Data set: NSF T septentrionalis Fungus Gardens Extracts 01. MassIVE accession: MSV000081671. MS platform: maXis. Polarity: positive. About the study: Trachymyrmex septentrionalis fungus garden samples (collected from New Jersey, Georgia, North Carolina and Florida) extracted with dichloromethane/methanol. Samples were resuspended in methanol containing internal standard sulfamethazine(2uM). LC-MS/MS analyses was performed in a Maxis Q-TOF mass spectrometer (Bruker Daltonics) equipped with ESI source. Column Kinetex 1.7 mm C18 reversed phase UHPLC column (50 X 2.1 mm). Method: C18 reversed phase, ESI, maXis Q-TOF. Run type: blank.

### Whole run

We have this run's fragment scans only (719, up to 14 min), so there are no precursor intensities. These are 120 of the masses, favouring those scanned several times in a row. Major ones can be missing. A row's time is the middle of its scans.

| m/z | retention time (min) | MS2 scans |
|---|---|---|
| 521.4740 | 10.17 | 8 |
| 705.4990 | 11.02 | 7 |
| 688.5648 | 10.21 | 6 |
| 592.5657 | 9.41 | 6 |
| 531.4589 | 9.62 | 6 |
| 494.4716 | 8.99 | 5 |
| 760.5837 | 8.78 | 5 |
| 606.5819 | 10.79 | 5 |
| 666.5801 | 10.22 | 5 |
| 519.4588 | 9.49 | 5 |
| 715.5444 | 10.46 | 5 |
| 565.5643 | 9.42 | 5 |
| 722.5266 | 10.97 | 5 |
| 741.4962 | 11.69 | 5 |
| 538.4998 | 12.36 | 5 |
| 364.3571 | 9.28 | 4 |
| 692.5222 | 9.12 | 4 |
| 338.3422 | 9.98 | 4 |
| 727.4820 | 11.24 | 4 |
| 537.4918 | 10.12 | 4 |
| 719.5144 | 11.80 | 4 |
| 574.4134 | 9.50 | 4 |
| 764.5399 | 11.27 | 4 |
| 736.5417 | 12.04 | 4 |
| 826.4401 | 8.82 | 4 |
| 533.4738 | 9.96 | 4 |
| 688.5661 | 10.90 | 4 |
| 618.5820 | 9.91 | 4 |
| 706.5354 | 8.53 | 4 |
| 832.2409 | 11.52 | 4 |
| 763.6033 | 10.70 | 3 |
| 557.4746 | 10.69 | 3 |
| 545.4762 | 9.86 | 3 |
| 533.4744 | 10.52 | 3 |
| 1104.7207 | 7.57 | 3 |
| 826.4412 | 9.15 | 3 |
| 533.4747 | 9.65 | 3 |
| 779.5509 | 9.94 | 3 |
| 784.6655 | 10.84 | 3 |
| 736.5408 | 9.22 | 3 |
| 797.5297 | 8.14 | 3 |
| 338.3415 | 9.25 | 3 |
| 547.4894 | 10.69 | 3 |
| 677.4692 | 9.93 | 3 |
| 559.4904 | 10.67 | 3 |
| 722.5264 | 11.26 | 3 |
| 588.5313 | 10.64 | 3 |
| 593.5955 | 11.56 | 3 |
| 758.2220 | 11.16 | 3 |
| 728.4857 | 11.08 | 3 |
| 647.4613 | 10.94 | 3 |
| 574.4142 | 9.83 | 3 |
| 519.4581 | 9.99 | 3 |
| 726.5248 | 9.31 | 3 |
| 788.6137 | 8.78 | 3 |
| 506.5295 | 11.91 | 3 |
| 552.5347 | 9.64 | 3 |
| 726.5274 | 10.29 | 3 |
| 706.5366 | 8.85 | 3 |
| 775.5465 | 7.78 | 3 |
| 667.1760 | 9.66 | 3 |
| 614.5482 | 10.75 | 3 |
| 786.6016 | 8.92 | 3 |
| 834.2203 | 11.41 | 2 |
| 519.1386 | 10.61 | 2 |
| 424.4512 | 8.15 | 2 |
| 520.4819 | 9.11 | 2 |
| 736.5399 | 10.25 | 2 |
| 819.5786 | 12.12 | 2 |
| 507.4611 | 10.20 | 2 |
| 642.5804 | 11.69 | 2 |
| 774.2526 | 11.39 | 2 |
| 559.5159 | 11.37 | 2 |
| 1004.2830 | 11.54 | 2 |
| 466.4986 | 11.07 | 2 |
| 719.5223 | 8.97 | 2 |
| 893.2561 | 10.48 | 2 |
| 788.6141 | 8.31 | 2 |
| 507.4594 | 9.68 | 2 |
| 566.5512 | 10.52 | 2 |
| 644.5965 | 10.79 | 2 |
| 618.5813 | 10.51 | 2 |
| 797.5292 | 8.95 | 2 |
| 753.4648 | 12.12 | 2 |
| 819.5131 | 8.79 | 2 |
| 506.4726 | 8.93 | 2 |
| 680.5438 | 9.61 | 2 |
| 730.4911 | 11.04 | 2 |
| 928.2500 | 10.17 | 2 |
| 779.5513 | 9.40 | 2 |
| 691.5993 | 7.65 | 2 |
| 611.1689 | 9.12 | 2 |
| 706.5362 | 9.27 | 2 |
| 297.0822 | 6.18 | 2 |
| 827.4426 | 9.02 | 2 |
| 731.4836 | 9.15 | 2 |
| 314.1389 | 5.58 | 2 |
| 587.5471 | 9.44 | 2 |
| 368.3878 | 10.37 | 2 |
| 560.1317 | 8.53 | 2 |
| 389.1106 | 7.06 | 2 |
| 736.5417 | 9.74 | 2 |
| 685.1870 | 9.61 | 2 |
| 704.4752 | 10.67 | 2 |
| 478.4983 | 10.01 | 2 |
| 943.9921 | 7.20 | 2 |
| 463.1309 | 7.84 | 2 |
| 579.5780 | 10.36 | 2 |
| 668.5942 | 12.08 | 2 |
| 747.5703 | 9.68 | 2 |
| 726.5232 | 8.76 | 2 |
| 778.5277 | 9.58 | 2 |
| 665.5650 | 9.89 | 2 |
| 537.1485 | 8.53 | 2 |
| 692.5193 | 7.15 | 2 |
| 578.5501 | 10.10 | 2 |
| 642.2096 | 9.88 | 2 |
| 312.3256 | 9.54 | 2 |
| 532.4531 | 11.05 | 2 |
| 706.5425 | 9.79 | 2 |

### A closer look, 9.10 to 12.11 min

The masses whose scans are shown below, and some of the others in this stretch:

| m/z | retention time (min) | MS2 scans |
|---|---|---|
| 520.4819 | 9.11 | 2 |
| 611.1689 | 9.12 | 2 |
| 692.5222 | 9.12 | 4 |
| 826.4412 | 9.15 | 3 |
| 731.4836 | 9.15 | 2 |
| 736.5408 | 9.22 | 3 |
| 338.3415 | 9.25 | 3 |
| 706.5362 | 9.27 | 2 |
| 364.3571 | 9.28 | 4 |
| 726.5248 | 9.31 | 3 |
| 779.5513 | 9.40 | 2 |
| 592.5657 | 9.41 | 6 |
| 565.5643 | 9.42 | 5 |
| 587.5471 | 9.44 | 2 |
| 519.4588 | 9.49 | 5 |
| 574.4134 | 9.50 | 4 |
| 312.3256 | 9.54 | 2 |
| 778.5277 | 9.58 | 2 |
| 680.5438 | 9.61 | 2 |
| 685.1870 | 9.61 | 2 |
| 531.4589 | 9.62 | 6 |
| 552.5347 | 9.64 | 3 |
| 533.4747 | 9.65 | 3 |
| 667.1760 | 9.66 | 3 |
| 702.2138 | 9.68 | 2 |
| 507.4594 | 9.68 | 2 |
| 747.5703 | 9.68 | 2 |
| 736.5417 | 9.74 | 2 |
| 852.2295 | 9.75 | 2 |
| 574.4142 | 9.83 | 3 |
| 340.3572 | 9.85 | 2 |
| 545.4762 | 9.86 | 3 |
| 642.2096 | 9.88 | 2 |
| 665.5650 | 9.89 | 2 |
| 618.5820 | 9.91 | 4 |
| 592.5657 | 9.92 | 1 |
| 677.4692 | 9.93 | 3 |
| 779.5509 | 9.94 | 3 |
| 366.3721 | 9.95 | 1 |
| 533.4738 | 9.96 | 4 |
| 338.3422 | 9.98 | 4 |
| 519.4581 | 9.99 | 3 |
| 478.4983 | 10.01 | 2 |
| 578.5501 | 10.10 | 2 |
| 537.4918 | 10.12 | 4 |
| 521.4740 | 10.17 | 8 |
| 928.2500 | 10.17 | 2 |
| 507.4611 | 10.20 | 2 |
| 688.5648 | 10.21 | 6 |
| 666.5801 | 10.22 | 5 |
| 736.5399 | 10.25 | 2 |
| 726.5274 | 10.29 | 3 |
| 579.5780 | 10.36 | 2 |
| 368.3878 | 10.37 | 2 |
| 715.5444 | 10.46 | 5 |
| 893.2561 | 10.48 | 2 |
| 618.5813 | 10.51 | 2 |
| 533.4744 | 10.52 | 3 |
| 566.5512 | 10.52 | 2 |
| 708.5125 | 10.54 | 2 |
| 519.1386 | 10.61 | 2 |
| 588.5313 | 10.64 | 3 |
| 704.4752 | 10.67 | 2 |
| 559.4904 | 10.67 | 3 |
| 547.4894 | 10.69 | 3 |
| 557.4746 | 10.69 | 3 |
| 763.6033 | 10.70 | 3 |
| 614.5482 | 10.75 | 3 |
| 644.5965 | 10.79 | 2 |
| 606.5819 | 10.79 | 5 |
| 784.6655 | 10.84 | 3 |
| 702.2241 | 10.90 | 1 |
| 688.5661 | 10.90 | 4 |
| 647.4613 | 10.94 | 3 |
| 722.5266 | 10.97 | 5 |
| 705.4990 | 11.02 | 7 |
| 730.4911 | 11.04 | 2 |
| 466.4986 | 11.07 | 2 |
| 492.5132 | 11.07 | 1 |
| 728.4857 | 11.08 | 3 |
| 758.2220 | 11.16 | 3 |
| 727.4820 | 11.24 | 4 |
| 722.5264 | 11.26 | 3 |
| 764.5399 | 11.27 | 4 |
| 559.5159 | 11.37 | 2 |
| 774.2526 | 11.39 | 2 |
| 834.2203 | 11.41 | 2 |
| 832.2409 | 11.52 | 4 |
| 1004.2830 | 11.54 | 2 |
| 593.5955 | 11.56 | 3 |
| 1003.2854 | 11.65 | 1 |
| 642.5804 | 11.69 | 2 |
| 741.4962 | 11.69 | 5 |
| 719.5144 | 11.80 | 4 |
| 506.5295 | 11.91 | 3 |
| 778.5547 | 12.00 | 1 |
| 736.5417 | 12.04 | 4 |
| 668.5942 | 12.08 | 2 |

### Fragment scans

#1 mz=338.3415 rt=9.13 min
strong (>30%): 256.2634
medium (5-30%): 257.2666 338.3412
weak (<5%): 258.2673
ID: Likely N-cyclohexylhexadecanamide, CCCCCCCCCCCCCCCC(=O)NC1CCCCC1 or a close isomer (C22H43NO, [M+H]+). Likely class: Fatty Acyls.
Annotated peaks:
  256.2634 = C16H34NO+ (loss of C6H10)
  338.3412 = C22H44NO+ precursor

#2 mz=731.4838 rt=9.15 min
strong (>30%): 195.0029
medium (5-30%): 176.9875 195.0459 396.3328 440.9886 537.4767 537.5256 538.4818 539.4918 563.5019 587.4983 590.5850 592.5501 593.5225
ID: Tentative composition C37H73NaO10P+.
Annotated peaks:
  195.0029 = C3H9NaO6P+
  537.5256 = C35H69O3+
  587.4983 = C36H68NaO4+

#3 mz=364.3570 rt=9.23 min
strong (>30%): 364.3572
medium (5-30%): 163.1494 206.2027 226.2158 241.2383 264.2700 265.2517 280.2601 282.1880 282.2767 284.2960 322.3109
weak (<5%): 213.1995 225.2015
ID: Tentative composition C24H46NO+. This scan alone may not settle the call.

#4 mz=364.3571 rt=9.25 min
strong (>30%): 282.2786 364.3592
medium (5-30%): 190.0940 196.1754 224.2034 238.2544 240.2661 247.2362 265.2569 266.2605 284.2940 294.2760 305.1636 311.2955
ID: Tentative composition C24H46NO+.

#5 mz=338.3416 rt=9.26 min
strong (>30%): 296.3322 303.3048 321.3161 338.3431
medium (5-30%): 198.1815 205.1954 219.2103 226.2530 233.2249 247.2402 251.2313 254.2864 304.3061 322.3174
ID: The ion is C22H44NO+. This scan alone may not settle the call.

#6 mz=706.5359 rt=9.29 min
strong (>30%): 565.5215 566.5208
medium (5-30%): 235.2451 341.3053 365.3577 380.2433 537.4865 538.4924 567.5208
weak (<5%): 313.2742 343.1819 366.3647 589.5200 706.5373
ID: phosphatidylethanolamine; PE 33:0; C38H76NO8P; [M+H]+.
Annotated peaks:
  313.2742 = C19H37O3+
  341.3053 = C21H41O3+
  380.2433 = C21H34NO5+
  537.4865 = C34H65O4+
  706.5373 = C38H77NO8P+ precursor

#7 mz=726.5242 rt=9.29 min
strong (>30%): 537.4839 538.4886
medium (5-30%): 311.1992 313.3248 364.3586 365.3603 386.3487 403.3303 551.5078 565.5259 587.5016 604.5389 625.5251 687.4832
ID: Lipid: PG 31:0 (C37H73O10P, [M+NH4]+).
Annotated peaks:
  364.3586 = C24H46NO+

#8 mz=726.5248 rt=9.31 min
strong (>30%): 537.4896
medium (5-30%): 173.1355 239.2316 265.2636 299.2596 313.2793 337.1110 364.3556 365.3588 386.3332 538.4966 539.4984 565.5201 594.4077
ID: Tentative composition C37H77NO10P+.
Annotated peaks:
  299.2596 = C21H33N+•
  364.3556 = C24H46NO+
  537.4896 = C34H65O4+
  565.5201 = C36H69O4+

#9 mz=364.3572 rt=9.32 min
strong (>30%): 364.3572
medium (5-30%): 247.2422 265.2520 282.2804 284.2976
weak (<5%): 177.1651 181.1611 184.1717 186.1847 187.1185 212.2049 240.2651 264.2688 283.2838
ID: Tentative composition C24H46NO+. This scan alone may not settle the call.

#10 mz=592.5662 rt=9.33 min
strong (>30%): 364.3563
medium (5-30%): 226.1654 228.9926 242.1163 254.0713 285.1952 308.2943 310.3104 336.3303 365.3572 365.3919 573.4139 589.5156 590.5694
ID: Tentative composition C38H74NO3+.
Annotated peaks:
  308.2943 = C20H38NO+
  310.3104 = C20H40NO+
  364.3563 = C24H46NO+

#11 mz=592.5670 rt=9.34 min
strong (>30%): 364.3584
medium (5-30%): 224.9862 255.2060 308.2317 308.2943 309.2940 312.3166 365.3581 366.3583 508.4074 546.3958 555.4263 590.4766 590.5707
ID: Tentative composition C38H74NO3+.
Annotated peaks:
  308.2943 = C20H38NO+
  364.3584 = C24H46NO+

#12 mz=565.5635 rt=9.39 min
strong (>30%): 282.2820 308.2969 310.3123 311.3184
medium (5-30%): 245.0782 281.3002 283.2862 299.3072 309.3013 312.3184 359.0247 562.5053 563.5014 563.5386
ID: The ion is C36H73N2O2+. This scan alone may not settle the call.

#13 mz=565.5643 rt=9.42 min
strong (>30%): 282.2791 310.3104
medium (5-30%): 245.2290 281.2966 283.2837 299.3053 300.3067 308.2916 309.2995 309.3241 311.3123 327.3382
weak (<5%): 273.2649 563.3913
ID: Likely N-[2-(hexadecanoylamino)ethyl]octadecanamide, CCCCCCCCCCCCCCCCCC(=O)NCCNC(=O)CCCCCCCCCCCCCCC or a close isomer (C36H72N2O2, [M+H]+). Likely class: Fatty Acyls. This scan alone may not settle the call.
Annotated peaks:
  282.2791 = C18H36NO+
  299.3053 = C18H39N2O+
  310.3104 = C20H40NO+
  327.3382 = C20H43N2O+

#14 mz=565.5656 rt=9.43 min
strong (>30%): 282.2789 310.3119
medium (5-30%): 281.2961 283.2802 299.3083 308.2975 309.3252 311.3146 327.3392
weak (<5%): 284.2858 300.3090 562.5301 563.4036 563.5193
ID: The ion is C36H73N2O2+. This scan alone may not settle the call.

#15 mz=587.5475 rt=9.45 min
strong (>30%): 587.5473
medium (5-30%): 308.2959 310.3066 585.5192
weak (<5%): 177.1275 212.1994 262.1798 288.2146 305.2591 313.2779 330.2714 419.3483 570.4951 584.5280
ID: Appears at about the same time as scan 13, and the two masses fit one molecule, C36H72N2O2, as [M+H]+ there and [M+Na]+ here. That would make the ion C36H72N2NaO2+.

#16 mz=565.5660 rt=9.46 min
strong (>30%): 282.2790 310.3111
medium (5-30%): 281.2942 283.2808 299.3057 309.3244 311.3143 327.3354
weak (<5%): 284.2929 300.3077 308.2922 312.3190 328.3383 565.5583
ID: Likely N-[2-(hexadecanoylamino)ethyl]octadecanamide, CCCCCCCCCCCCCCCCCC(=O)NCCNC(=O)CCCCCCCCCCCCCCC or a close isomer (C36H72N2O2, [M+H]+). Likely class: Fatty Acyls.
Annotated peaks:
  281.2942 = C18H37N2+
  282.2790 = C18H36NO+
  299.3057 = C18H39N2O+
  310.3111 = C20H40NO+
  327.3354 = C20H43N2O+

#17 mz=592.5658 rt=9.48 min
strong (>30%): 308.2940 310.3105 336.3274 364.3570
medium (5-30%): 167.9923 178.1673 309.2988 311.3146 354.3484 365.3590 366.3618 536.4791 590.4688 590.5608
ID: Tentative composition C38H74NO3+.
Annotated peaks:
  308.2940 = C20H38NO+
  310.3105 = C20H40NO+
  336.3274 = C22H42NO+
  364.3570 = C24H46NO+

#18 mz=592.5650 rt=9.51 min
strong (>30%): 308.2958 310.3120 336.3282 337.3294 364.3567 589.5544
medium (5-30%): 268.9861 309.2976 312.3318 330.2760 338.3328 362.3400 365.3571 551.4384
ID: Tentative composition C38H74NO3+.

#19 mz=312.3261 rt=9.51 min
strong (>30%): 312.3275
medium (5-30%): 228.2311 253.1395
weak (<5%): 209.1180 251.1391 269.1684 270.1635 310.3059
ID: Tentative composition C20H42NO+.

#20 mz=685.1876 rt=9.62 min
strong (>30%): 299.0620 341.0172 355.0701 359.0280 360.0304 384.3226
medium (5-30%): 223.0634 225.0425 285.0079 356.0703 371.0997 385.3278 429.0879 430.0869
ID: Likely siloxane background ion.

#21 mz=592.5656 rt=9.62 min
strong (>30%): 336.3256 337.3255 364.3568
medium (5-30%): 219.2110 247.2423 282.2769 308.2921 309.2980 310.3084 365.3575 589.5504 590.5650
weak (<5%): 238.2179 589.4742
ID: Tentative composition C38H74NO3+. This scan alone may not settle the call.
Annotated peaks:
  219.2110 = C16H27+
  247.2423 = C18H31+
  336.3256 = C22H42NO+
  364.3568 = C24H46NO+

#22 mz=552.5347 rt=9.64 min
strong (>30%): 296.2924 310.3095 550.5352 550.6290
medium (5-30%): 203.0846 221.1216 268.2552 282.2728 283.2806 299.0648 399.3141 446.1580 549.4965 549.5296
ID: The ion is C35H70NO3+.

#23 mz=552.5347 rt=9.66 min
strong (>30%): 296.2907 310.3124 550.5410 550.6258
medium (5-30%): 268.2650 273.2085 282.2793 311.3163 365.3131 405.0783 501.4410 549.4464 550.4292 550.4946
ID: Tentative composition C35H70NO3+.

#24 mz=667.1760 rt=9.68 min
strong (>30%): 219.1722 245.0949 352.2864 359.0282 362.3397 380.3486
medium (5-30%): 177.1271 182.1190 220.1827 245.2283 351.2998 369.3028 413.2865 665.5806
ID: Likely siloxane background ion. This scan alone may not settle the call.

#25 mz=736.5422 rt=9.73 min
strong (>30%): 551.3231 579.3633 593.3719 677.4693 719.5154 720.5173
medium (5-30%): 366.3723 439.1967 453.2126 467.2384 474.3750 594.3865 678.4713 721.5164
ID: Neutral losses: NH3 to 719.5154, C3H9N to 677.4693.

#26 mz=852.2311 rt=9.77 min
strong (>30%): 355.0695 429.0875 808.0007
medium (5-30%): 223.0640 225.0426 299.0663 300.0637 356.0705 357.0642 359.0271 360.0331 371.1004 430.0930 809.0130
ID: Likely siloxane background ion.

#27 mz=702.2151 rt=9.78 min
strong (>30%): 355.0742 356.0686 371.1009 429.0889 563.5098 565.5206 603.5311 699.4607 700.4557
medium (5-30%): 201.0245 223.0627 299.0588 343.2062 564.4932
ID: Likely siloxane background ion. This scan alone may not settle the call.

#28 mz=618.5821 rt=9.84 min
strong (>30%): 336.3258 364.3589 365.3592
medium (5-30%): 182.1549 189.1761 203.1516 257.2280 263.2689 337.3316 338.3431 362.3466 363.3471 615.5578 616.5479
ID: Tentative composition C40H76NO3+.

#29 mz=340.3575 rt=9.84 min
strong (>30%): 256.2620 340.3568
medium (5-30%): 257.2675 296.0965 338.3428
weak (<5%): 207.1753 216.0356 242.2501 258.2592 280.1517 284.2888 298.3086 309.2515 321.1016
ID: The ion is C22H46NO+. This scan alone may not settle the call.
Annotated peaks:
  256.2620 = C16H34NO+ (loss of C6H12)
  340.3568 = C22H46NO+ precursor

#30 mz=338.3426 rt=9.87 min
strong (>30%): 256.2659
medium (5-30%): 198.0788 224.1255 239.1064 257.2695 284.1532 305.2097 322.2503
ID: The ion is C22H44NO+. This scan alone may not settle the call.

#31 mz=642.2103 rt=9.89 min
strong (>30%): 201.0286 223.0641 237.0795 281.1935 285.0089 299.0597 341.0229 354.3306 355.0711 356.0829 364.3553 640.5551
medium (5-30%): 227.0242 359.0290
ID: Likely siloxane background ion. This scan alone may not settle the call.

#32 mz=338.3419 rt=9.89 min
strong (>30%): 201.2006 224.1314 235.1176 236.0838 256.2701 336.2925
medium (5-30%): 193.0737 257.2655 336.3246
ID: The ion is C22H44NO+. This scan alone may not settle the call. Some main peaks are unassigned, so the spectrum may be mixed.

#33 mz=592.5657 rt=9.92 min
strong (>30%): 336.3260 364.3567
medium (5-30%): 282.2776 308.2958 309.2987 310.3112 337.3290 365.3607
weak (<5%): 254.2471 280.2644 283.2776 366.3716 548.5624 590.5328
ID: C38H74NO3+; most likely C38H73NO3 as [M+H]+. No structure assigned.
Annotated peaks:
  282.2776 = C18H36NO+
  308.2958 = C20H38NO+
  310.3112 = C20H40NO+
  336.3260 = C22H42NO+
  364.3567 = C24H46NO+

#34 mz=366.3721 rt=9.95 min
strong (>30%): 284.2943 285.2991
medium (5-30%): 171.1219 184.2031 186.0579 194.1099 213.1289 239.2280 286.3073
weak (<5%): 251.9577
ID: Likely N-cyclohexyloctadecanamide, CCCCCCCCCCCCCCCCCC(=O)NC1CCCCC1 or a close isomer (C24H47NO, [M+H]+). This scan alone may not settle the call.
Annotated peaks:
  284.2943 = C18H38NO+ (loss of C6H10)

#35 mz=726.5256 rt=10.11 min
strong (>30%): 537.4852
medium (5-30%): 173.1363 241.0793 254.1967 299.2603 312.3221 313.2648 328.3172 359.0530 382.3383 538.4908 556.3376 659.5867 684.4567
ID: Level 3: PG 31:0 | C37H73O10P | [M+NH4]+. Sum composition; the individual chains are not resolved.
Annotated peaks:
  299.2603 = C21H33N+•
  537.4852 = C34H65O4+

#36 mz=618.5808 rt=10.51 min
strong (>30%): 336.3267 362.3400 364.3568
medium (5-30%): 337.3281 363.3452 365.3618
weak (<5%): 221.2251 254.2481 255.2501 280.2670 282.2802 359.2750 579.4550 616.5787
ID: Tentative composition C40H76NO3+.
Annotated peaks:
  336.3267 = C22H42NO+
  362.3400 = C24H44NO+
  364.3568 = C24H46NO+

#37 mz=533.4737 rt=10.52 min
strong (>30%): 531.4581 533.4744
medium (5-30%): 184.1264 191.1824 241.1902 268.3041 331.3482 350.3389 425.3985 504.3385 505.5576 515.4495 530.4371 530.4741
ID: Likely siloxane background ion. This scan alone may not settle the call.

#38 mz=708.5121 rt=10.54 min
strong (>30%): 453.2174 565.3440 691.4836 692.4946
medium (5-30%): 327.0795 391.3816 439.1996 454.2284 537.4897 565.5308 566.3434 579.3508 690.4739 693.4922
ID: Level 4: C37H71N3O8 | [M+Na]+.
Annotated peaks:
  537.4897 = C34H65O4+
  565.3440 = C28H50N2NaO8+
  565.5308 = C35H69N2O3+
  566.3434 = C27H49N3NaO8+
  691.4836 = C37H68N2NaO8+ (loss of NH3)
  692.4946 = C37H69N2NaO8+•
  693.4922 = C36H68N3NaO8+•

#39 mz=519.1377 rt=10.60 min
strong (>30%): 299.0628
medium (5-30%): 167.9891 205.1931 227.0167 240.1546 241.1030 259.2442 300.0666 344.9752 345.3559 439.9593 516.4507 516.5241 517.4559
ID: Likely siloxane background ion. This scan alone may not settle the call.

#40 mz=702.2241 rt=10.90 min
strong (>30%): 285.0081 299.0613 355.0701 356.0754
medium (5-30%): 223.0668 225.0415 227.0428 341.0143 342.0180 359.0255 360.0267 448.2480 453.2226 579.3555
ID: Tentative composition C30H40NO18+.
Annotated peaks:
  225.0415 = C13H7NO3+•
  227.0428 = C9H9NO6+•
  285.0081 = C7H9O12+
  299.0613 = C9H15O11+
  341.0143 = C13H9O11+
  359.0255 = C13H11O12+

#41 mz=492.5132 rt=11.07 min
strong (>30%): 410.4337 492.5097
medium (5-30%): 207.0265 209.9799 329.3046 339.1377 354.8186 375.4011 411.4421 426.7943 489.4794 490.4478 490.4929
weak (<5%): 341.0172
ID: Formula candidates: C33H66NO+, score 0.22.

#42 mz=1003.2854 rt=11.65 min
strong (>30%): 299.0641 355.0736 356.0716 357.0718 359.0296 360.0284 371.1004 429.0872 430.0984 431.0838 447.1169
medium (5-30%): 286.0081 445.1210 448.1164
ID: Tentative composition C48H52NaO22+.
Annotated peaks:
  286.0081 = C12H7NaO7+•
  356.0716 = C13H17NaO10+•
  357.0718 = C20H14NaO5+
  360.0284 = C11H13NaO12+•

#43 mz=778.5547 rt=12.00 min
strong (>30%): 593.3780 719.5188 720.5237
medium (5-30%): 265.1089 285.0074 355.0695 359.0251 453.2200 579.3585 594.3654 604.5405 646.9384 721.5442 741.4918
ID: Tentative composition C41H81NO10P+. This scan alone may not settle the call.

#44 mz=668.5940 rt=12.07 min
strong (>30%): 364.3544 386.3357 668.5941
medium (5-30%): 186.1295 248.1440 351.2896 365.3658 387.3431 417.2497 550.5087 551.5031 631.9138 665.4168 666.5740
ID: Tentative composition C39H78N3O5+. Another ion of the same compound would help confirm this.
Annotated peaks:
  248.1440 = C18H18N+
  351.2896 = C22H39O3+
  386.3357 = C21H44N3O3+
  550.5087 = C37H64N3+
  551.5031 = C35H67O4+
  668.5941 = C39H78N3O5+ precursor

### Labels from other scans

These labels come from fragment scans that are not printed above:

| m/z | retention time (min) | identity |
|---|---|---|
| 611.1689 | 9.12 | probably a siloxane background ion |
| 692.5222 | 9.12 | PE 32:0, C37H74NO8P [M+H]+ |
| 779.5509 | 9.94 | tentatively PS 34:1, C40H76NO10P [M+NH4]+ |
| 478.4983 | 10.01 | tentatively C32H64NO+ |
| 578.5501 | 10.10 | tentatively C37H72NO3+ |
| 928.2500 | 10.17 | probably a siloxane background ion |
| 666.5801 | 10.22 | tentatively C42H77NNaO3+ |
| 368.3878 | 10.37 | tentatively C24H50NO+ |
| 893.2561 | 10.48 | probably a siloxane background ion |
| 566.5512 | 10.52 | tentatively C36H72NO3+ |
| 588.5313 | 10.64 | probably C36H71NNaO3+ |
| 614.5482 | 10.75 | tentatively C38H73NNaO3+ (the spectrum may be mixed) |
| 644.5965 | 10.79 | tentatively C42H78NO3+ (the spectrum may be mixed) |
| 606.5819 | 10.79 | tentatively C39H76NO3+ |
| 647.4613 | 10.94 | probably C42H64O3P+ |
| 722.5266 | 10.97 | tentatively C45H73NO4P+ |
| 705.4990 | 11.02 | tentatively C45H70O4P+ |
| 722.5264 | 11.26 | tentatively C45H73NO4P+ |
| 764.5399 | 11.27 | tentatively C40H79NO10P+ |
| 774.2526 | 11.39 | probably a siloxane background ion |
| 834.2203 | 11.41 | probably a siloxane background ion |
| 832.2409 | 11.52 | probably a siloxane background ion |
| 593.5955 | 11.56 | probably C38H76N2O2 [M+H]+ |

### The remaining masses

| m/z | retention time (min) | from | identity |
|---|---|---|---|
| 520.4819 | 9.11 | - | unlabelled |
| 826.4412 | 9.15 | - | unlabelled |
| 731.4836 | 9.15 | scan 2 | tentatively C37H73NaO10P+ |
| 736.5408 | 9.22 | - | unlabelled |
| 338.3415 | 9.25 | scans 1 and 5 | likely N-cyclohexylhexadecanamide or an isomer, C22H43NO [M+H]+, usually a lab contaminant |
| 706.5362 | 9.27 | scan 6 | PE 33:0, C38H76NO8P [M+H]+ |
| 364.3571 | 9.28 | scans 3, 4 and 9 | tentatively C24H46NO+ |
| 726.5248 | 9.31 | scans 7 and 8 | PG 31:0 or its isomer BMP, C37H73O10P [M+NH4]+ |
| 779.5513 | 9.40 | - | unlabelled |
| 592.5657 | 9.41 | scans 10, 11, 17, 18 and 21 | tentatively C38H74NO3+ |
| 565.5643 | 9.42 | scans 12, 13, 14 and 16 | likely N-[2-(hexadecanoylamino)ethyl]octadecanamide or an isomer, C36H72N2O2 [M+H]+, usually a lab contaminant |
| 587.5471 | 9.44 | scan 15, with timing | probably [M+Na]+ of the molecule that gives 565.5643 (likely N-[2-(hexadecanoylamino)ethyl]octadecanamide or an isomer), usually a lab contaminant |
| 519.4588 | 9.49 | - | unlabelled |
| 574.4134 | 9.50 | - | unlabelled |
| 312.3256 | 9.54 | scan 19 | tentatively C20H42NO+ |
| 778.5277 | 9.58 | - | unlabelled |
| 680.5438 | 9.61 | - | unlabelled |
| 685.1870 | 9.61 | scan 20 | probably a siloxane background ion |
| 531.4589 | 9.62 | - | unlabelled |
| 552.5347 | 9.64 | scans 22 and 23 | probably C35H70NO3+ |
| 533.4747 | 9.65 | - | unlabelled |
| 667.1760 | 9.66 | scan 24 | probably a siloxane background ion |
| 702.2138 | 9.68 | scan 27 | probably a siloxane background ion |
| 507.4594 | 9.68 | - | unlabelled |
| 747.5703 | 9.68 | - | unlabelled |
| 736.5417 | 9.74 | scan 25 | unlabelled |
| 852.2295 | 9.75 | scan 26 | probably a siloxane background ion |
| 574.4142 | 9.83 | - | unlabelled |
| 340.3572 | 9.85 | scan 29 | probably C22H46NO+ |
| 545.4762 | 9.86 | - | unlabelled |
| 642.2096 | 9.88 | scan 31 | probably a siloxane background ion |
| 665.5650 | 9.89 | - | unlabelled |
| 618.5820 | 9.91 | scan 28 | tentatively C40H76NO3+ |
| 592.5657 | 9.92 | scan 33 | probably C38H73NO3 [M+H]+ |
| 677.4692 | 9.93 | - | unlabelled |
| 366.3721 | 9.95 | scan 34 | likely N-cyclohexyloctadecanamide or an isomer, C24H47NO [M+H]+, usually a lab contaminant |
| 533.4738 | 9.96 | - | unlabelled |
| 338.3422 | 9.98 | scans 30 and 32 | probably C22H44NO+ |
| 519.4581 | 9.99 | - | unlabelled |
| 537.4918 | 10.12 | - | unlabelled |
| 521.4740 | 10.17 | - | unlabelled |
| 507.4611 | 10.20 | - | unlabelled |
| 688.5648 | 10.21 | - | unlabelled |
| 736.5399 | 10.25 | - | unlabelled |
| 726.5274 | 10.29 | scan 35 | PG 31:0 or its isomer BMP, C37H73O10P [M+NH4]+ |
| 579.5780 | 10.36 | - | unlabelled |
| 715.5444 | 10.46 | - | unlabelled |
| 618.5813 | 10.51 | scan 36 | tentatively C40H76NO3+ |
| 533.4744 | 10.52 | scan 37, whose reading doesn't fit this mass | unlabelled |
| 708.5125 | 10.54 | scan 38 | probably C37H71N3O8 [M+Na]+ |
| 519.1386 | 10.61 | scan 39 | probably a siloxane background ion |
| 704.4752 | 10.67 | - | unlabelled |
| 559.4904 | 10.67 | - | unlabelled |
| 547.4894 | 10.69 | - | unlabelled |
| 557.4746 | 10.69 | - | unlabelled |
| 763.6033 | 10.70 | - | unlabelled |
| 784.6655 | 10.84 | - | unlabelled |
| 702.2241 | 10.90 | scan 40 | tentatively C30H40NO18+ |
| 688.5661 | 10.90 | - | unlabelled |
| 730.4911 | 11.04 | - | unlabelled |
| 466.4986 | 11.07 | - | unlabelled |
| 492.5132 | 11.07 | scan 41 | unlabelled |
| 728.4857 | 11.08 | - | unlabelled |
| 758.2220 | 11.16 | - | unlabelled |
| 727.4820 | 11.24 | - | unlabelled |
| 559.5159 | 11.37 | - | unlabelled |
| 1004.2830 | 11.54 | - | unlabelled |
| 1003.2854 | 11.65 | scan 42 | tentatively C48H52NaO22+ |
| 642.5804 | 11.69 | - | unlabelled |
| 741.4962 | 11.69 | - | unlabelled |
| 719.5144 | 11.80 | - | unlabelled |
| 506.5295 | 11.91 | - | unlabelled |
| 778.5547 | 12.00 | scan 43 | tentatively C41H81NO10P+ |
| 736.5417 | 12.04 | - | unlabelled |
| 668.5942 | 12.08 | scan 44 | tentatively C39H78N3O5+ |

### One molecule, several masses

- At 9.42 min, 2 masses probably come from one molecule, likely N-[2-(hexadecanoylamino)ethyl]octadecanamide or an isomer (C36H72N2O2), usually a lab contaminant: 565.5643 [M+H]+ and 587.5471 [M+Na]+.